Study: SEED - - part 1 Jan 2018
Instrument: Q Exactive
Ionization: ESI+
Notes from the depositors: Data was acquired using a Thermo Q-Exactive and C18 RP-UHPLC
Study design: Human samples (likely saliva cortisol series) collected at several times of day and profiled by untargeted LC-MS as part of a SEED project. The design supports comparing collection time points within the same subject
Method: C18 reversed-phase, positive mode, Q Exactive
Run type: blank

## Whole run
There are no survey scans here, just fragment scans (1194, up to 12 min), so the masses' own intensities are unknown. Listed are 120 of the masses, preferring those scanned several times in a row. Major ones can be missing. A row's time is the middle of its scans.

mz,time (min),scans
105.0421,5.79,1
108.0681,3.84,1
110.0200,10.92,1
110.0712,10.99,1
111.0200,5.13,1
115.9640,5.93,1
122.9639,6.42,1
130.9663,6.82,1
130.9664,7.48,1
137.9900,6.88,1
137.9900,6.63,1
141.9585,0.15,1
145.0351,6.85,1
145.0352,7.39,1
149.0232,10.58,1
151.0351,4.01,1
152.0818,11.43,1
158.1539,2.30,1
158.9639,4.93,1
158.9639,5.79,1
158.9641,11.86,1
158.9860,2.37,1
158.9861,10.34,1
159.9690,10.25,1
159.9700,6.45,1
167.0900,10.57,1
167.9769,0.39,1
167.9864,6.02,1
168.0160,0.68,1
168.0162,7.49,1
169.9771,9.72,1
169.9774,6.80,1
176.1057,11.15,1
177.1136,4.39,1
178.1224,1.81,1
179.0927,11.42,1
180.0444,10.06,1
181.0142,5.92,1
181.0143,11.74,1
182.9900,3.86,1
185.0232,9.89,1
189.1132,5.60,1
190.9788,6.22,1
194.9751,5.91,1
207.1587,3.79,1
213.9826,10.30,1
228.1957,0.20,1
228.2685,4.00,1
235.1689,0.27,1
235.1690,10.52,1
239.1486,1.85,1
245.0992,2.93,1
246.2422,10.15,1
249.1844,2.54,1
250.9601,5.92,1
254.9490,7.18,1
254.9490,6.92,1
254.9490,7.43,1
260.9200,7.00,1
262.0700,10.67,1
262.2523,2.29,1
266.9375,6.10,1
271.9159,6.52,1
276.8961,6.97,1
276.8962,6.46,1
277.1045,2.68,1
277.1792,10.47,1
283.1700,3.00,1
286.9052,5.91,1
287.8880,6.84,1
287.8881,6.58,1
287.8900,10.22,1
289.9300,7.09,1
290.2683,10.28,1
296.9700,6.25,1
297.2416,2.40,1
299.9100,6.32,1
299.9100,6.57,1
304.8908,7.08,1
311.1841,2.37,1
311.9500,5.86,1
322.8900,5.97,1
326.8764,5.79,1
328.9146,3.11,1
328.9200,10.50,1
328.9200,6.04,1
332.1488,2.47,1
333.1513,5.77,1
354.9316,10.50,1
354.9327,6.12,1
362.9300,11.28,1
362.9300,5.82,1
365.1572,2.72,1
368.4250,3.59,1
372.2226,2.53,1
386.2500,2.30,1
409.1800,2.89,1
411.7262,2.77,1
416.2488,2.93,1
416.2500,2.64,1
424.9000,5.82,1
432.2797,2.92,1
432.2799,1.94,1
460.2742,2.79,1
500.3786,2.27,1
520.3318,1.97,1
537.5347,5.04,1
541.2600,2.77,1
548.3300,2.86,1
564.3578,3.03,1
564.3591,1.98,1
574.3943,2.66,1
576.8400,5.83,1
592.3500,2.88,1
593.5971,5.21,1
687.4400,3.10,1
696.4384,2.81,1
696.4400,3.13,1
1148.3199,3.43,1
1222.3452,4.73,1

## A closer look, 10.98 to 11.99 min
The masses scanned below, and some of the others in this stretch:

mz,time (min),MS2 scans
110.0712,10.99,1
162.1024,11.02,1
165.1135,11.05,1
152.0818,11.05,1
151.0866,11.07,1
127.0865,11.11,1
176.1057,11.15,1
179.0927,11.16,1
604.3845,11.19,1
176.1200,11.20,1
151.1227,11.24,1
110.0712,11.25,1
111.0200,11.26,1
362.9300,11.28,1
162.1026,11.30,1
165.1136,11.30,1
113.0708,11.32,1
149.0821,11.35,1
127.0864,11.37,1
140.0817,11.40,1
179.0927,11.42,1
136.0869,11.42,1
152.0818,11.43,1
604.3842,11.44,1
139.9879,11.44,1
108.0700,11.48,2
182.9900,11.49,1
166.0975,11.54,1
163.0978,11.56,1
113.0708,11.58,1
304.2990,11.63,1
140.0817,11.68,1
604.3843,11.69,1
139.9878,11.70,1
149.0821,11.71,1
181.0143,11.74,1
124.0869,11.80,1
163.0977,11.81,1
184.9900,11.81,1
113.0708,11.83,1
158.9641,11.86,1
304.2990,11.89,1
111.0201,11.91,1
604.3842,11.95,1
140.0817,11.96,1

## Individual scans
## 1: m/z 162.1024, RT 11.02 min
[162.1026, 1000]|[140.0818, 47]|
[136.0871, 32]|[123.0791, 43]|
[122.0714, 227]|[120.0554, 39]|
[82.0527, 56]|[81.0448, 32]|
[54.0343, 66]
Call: Fragment formulas: 136.0871 C7H10N3+, 122.0714 C6H8N3+, 120.0554 C6H6N3+, 81.0448 C4H5N2+, 54.0343 C3H4N+. C9H12N3+; most likely C9H11N3 as [M+H]+. No structure assigned. Estimated probability 0.70.

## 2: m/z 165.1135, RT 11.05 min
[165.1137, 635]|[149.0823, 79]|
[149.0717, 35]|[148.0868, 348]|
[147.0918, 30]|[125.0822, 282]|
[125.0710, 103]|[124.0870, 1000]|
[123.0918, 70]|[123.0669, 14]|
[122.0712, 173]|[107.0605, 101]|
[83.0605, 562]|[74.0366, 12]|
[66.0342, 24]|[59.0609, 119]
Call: Composition C8H13N4+; not identified further. Estimated probability 1.00.

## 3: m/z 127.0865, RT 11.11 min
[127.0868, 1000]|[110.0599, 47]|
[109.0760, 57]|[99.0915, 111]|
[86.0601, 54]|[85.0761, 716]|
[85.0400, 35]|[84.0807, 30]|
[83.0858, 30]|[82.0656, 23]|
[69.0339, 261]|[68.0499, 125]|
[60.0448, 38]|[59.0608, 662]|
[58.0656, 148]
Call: C6H11N2O+; most likely C6H10N2O as [M+H]+. No structure assigned. Estimated probability 0.91.
Structure candidates for C6H10N2O [M+H]+, most likely first: 2,4-dimethyl-4,5-dihydro-1H-pyrimidin-6-one, CC1=NC(C)CC(=O)N1 27%; 2-methyl-1,4,5,6-tetrahydro-1,3-diazepin-7-one, CC1=NCCCC(=O)N1 6%; not listed 67%

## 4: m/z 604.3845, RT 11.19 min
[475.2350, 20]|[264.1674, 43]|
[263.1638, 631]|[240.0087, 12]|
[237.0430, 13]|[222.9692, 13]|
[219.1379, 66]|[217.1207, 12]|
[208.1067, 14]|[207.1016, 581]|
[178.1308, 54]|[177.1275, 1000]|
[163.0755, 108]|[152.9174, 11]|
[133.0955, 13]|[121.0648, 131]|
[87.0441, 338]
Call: [M+NH4]+ of C34H50O8: Cc1cc(CCC(=O)OCCOCCOCCOC(=O)CCc2cc(C)c(O)c(C(C)(C)C)c2)cc(C(C)(C)C)c1O, or an isomer much like it. Estimated probability 0.94. Likely class: Benzene and substituted derivatives.
Structure candidates for C34H50O8 [M+NH4]+, most likely first: Cc1cc(CCC(=O)OCCOCCOCCOC(=O)CCc2cc(C)c(O)c(C(C)(C)C)c2)cc(C(C)(C)C)c1O 43%; not listed 57%

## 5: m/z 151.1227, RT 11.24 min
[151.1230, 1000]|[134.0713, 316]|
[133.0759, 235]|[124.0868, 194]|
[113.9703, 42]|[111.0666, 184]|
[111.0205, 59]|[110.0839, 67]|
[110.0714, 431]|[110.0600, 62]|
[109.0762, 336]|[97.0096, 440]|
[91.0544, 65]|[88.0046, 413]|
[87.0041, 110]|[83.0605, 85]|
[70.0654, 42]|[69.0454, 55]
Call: Losses from the precursor: C3H6 to 109.0762, C5H8 to 83.0605. Best ion formula, uncertain: C9H15N2+. This spectrum alone may not be enough to confirm it.

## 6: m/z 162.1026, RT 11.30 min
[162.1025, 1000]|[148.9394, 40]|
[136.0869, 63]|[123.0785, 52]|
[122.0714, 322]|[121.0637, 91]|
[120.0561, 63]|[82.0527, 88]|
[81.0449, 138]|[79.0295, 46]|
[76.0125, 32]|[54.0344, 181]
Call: Fragment formulas: 122.0714 C6H8N3+, 120.0561 C6H6N3+, 81.0449 C4H5N2+, 54.0344 C3H4N+. C9H12N3+; most likely C9H11N3 as [M+H]+. No structure assigned. Estimated probability 0.70.

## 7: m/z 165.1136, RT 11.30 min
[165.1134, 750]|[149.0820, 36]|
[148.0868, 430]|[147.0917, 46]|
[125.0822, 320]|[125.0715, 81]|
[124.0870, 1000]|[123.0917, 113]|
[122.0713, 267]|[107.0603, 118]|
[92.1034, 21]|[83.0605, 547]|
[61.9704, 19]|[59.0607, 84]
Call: Composition C8H13N4+; not identified further. Estimated probability 1.00.

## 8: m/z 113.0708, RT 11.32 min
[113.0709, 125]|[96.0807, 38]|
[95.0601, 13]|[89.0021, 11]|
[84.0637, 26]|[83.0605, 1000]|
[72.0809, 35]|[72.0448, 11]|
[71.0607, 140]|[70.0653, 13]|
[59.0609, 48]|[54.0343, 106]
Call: C5H9N2O+; most likely C5H8N2O as [M+H]+. No structure assigned. Estimated probability 0.93.

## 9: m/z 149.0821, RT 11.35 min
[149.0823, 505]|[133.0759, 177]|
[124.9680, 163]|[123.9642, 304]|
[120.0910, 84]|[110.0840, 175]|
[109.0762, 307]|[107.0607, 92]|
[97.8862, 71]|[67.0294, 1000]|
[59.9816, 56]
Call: Fragment formulas: 109.0762 C6H9N2+, 107.0607 C6H7N2+, 67.0294 C3H3N2+. Composition C7H9N4+; not identified further. Estimated probability 0.99.

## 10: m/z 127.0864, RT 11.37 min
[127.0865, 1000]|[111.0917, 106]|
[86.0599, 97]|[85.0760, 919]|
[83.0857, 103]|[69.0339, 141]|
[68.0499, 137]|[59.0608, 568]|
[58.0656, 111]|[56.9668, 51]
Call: Losses from the precursor: C2H2O to 85.0760. Assigned product ions: 85.0760 C4H9N2+, 59.0608 C2H7N2+. C6H11N2O+; most likely C6H10N2O as [M+H]+. No structure assigned. Estimated probability 0.88.
Structure candidates for C6H10N2O [M+H]+, most likely first: 2,4-dimethyl-4,5-dihydro-1H-pyrimidin-6-one, CC1=NC(C)CC(=O)N1 12%; 2,5-dimethyl-4,5-dihydro-1H-pyrimidin-6-one, CC1=NCC(C)C(=O)N1 7%; not listed 81%

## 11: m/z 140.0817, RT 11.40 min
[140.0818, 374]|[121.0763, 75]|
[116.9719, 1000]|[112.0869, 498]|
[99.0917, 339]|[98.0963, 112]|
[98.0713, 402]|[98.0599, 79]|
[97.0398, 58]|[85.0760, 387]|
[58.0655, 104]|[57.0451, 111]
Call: Losses from the precursor: CO to 112.0869, C2H2O to 98.0713. Fragment formulas: 112.0869 C5H10N3+, 98.0713 C4H8N3+, 98.0599 C5H8NO+, 85.0760 C4H9N2+, 58.0655 C3H8N+, 57.0451 C2H5N2+. C6H10N3O+; most likely C6H9N3O as [M+H]+. No structure assigned. Estimated probability 0.91.
Structure candidates for C6H9N3O [M+H]+, most likely first: 1-(6-methyl-5H-1,2,4-triazin-2-yl)ethanone, CC(=O)N1C=NCC(C)=N1 12%; not listed 88%

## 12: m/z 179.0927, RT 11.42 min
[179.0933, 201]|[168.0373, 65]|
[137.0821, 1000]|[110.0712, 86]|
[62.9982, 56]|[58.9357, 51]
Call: C8H11N4O+; most likely C8H10N4O as [M+H]+. No structure assigned. Estimated probability 0.92.
Structure candidates for C8H10N4O [M+H]+, most likely first: CC(=O)Nc1c(C#N)c(C)nn1C (in silico) 10%; Cc1nc(N)nc2c1CCC(=O)N2 5%; not listed 85%

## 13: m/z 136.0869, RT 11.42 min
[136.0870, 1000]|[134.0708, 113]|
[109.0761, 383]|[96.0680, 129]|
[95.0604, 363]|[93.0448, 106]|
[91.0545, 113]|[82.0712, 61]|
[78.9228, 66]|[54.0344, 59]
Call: Composition C7H10N3+; not identified further. Estimated probability 1.00.

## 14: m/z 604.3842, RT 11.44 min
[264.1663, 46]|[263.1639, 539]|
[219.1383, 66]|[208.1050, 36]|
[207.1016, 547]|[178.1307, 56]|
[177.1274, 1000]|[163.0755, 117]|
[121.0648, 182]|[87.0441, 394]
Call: [M+NH4]+ of C34H50O8: Cc1cc(CCC(=O)OCCOCCOCCOC(=O)CCc2cc(C)c(O)c(C(C)(C)C)c2)cc(C(C)(C)C)c1O, or an isomer much like it. Estimated probability 0.94. Likely class: Benzene and substituted derivatives.
Structure candidates for C34H50O8 [M+NH4]+, most likely first: Cc1cc(CCC(=O)OCCOCCOCCOC(=O)CCc2cc(C)c(O)c(C(C)(C)C)c2)cc(C(C)(C)C)c1O 43%; not listed 57%

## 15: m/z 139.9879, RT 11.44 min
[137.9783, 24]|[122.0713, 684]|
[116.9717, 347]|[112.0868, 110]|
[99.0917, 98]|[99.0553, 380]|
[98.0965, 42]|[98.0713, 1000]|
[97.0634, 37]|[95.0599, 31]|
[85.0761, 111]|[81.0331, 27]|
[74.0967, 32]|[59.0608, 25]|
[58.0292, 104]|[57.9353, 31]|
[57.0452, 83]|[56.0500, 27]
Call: No formula scored well. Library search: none.

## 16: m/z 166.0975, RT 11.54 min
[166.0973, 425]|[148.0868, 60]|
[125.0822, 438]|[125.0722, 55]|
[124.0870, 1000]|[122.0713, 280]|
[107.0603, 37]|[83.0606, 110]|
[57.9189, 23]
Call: Losses from the precursor: C2H2O to 124.0870. C8H12N3O+; most likely C8H11N3O as [M+H]+. No structure assigned. Estimated probability 0.88.
Structure candidates for C8H11N3O [M+H]+, most likely first: N-[(2-methylpyrimidin-4-yl)methyl]acetamide, CC(=O)NCc1ccnc(C)n1 5%; CC(=O)Cc1cnc(C)nc1N (in silico) 5%; Cc1ncc(CCC=O)c(N)n1 (in silico) 3%; not listed 87%

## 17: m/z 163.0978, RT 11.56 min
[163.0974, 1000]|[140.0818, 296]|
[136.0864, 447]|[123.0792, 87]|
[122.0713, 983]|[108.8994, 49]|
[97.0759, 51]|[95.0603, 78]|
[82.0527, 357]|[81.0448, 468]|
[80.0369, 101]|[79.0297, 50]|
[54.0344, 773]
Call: Composition C8H11N4+; not identified further. Estimated probability 1.00.

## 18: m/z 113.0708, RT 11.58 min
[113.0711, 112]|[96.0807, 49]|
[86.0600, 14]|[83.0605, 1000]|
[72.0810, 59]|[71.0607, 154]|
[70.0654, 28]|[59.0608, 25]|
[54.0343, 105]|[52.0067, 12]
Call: Assigned product ions: 83.0605 C4H7N2+, 71.0607 C3H7N2+, 54.0343 C3H4N+. C5H9N2O+; most likely C5H8N2O as [M+H]+. No structure assigned. Estimated probability 0.93.

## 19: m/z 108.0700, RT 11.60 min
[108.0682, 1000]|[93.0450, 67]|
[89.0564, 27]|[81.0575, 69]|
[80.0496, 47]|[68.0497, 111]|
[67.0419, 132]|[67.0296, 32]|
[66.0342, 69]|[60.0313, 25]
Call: No formula scored well. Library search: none.

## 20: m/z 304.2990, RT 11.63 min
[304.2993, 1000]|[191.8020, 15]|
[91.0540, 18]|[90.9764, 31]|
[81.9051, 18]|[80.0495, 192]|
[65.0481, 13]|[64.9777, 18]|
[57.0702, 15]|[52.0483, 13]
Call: Likely Cetylpyridinium, CCCCCCCCCCCCCCCC[n+]1ccccc1 or a close isomer (C21H38N, [M]+). Estimated probability 0.85. Likely class: Pyridines and derivatives.

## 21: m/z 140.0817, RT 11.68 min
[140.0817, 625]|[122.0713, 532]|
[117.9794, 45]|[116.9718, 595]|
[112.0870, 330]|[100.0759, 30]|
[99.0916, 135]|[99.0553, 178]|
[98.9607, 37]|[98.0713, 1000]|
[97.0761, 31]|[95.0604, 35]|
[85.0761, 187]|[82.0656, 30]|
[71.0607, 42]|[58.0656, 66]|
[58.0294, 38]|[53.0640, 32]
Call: C6H10N3O+; most likely C6H9N3O as [M+H]+. No structure assigned. Estimated probability 0.94. Likely class: Organonitrogen compounds.

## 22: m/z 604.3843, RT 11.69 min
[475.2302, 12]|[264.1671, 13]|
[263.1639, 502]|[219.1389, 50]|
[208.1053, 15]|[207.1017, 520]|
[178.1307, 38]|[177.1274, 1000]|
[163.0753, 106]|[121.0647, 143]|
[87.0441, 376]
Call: [M+NH4]+ of C34H50O8: Cc1cc(CCC(=O)OCCOCCOCCOC(=O)CCc2cc(C)c(O)c(C(C)(C)C)c2)cc(C(C)(C)C)c1O, or an isomer much like it. Estimated probability 0.94. Likely class: Benzene and substituted derivatives.
Structure candidates for C34H50O8 [M+NH4]+, most likely first: Cc1cc(CCC(=O)OCCOCCOCCOC(=O)CCc2cc(C)c(O)c(C(C)(C)C)c2)cc(C(C)(C)C)c1O 43%; not listed 57%

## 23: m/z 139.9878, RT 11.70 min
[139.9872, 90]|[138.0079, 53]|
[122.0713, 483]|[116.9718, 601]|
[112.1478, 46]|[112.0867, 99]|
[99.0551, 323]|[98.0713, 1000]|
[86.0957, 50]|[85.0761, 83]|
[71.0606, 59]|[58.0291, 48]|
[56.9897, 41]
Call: Reads as inorganic or metal-containing ion. A better scan would help confirm this. Estimated probability 0.78.

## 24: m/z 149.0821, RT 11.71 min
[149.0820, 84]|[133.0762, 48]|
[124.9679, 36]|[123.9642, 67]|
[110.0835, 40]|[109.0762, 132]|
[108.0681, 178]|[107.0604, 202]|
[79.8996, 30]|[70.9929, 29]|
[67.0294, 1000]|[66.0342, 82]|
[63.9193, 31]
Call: Composition C7H9N4+; not identified further. Estimated probability 1.00.

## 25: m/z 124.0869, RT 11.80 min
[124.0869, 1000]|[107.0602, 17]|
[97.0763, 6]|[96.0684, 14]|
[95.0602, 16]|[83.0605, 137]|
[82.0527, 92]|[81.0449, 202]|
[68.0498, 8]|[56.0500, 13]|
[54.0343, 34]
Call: Composition C6H10N3+; not identified further. Estimated probability 1.00.

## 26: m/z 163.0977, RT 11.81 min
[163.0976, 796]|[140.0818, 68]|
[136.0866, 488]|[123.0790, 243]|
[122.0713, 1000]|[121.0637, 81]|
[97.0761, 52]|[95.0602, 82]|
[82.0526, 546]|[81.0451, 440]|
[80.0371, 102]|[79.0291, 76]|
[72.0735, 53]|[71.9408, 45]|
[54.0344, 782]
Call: Composition C8H11N4+; not identified further. Estimated probability 1.00.

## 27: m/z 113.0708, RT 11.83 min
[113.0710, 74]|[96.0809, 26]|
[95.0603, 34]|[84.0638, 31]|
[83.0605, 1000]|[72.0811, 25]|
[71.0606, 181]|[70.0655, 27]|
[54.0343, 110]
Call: C5H9N2O+; most likely C5H8N2O as [M+H]+. No structure assigned. Estimated probability 0.91.

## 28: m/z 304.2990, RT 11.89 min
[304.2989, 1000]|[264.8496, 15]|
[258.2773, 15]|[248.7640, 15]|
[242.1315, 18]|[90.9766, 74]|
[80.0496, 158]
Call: Composition C21H38N+; not identified further. Estimated probability 0.99. Likely class: Pyridines and derivatives.

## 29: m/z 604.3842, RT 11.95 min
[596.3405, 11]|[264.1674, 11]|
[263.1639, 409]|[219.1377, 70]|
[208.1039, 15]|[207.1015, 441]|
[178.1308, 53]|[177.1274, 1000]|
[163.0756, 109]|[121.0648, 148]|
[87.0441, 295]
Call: [M+NH4]+ of C34H50O8: Cc1cc(CCC(=O)OCCOCCOCCOC(=O)CCc2cc(C)c(O)c(C(C)(C)C)c2)cc(C(C)(C)C)c1O, or an isomer much like it. Estimated probability 0.94. Likely class: Benzene and substituted derivatives.
Structure candidates for C34H50O8 [M+NH4]+, most likely first: Cc1cc(CCC(=O)OCCOCCOCCOC(=O)CCc2cc(C)c(O)c(C(C)(C)C)c2)cc(C(C)(C)C)c1O 43%; not listed 57%

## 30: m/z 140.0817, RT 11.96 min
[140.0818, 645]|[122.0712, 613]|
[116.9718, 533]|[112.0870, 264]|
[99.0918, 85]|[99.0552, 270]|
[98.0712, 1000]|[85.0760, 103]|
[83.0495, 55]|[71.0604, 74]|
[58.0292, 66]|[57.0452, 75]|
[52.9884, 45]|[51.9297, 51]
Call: C6H10N3O+; most likely C6H9N3O as [M+H]+. No structure assigned. Estimated probability 0.94. Likely class: Organonitrogen compounds.

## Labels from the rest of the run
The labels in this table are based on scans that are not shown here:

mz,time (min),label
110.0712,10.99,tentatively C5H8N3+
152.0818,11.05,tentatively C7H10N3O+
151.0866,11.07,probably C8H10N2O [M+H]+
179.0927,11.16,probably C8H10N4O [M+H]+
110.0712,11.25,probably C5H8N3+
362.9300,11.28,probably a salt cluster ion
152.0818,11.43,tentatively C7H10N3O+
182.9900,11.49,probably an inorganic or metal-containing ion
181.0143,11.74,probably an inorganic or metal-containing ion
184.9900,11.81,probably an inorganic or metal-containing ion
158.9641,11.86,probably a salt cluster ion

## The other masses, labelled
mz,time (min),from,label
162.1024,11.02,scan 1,probably C9H11N3 [M+H]+
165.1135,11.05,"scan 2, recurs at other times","C8H13N4+ (perhaps background, or a peak's tail)"
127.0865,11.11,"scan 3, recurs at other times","probably C6H10N2O [M+H]+ (perhaps background, or a peak's tail)"
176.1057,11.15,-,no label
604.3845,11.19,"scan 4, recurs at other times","Cc1cc(CCC(=O)OCCOCCOCCOC(=O)CCc2cc(C)c(O)c(C(C)(C)C)c2)cc(C(C)(C)C)c1O or an isomer, C34H50O8 [M+NH4]+, usually a lab contaminant (perhaps background, or a peak's tail)"
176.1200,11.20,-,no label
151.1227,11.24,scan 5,tentatively C9H15N2+
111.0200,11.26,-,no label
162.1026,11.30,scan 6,probably C9H11N3 [M+H]+
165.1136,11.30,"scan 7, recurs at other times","C8H13N4+ (perhaps background, or a peak's tail)"
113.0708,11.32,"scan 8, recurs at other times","probably C5H8N2O [M+H]+ (perhaps background, or a peak's tail)"
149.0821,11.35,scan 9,C7H9N4+
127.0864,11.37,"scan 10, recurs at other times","probably C6H10N2O [M+H]+ (perhaps background, or a peak's tail)"
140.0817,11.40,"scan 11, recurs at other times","probably C6H9N3O [M+H]+ (perhaps background, or a peak's tail)"
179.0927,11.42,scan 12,probably C8H10N4O [M+H]+
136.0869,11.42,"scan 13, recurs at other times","C7H10N3+ (perhaps background, or a peak's tail)"
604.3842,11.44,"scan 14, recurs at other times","Cc1cc(CCC(=O)OCCOCCOCCOC(=O)CCc2cc(C)c(O)c(C(C)(C)C)c2)cc(C(C)(C)C)c1O or an isomer, C34H50O8 [M+NH4]+, usually a lab contaminant (perhaps background, or a peak's tail)"
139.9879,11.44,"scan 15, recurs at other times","no label (perhaps background, or a peak's tail)"
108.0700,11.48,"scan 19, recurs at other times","no label (perhaps background, or a peak's tail)"
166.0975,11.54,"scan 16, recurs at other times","probably C8H11N3O [M+H]+ (perhaps background, or a peak's tail)"
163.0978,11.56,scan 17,C8H11N4+
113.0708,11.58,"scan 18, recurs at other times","probably C5H8N2O [M+H]+ (perhaps background, or a peak's tail)"
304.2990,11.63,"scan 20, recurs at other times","likely Cetylpyridinium or an isomer, C21H38N [M]+, usually a lab contaminant (perhaps background, or a peak's tail)"
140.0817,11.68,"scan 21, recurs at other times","probably C6H9N3O [M+H]+ (perhaps background, or a peak's tail)"
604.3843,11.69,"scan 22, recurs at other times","Cc1cc(CCC(=O)OCCOCCOCCOC(=O)CCc2cc(C)c(O)c(C(C)(C)C)c2)cc(C(C)(C)C)c1O or an isomer, C34H50O8 [M+NH4]+, usually a lab contaminant (perhaps background, or a peak's tail)"
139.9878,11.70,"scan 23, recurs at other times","probably an inorganic or metal-containing ion (perhaps background, or a peak's tail)"
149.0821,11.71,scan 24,C7H9N4+
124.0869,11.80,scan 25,C6H10N3+
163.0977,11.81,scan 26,C8H11N4+
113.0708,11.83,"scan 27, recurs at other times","probably C5H8N2O [M+H]+ (perhaps background, or a peak's tail)"
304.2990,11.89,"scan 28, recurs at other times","C21H38N+ (perhaps background, or a peak's tail)"
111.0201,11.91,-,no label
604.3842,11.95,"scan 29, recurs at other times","Cc1cc(CCC(=O)OCCOCCOCCOC(=O)CCc2cc(C)c(O)c(C(C)(C)C)c2)cc(C(C)(C)C)c1O or an isomer, C34H50O8 [M+NH4]+, usually a lab contaminant (perhaps background, or a peak's tail)"
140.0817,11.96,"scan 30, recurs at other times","probably C6H9N3O [M+H]+ (perhaps background, or a peak's tail)"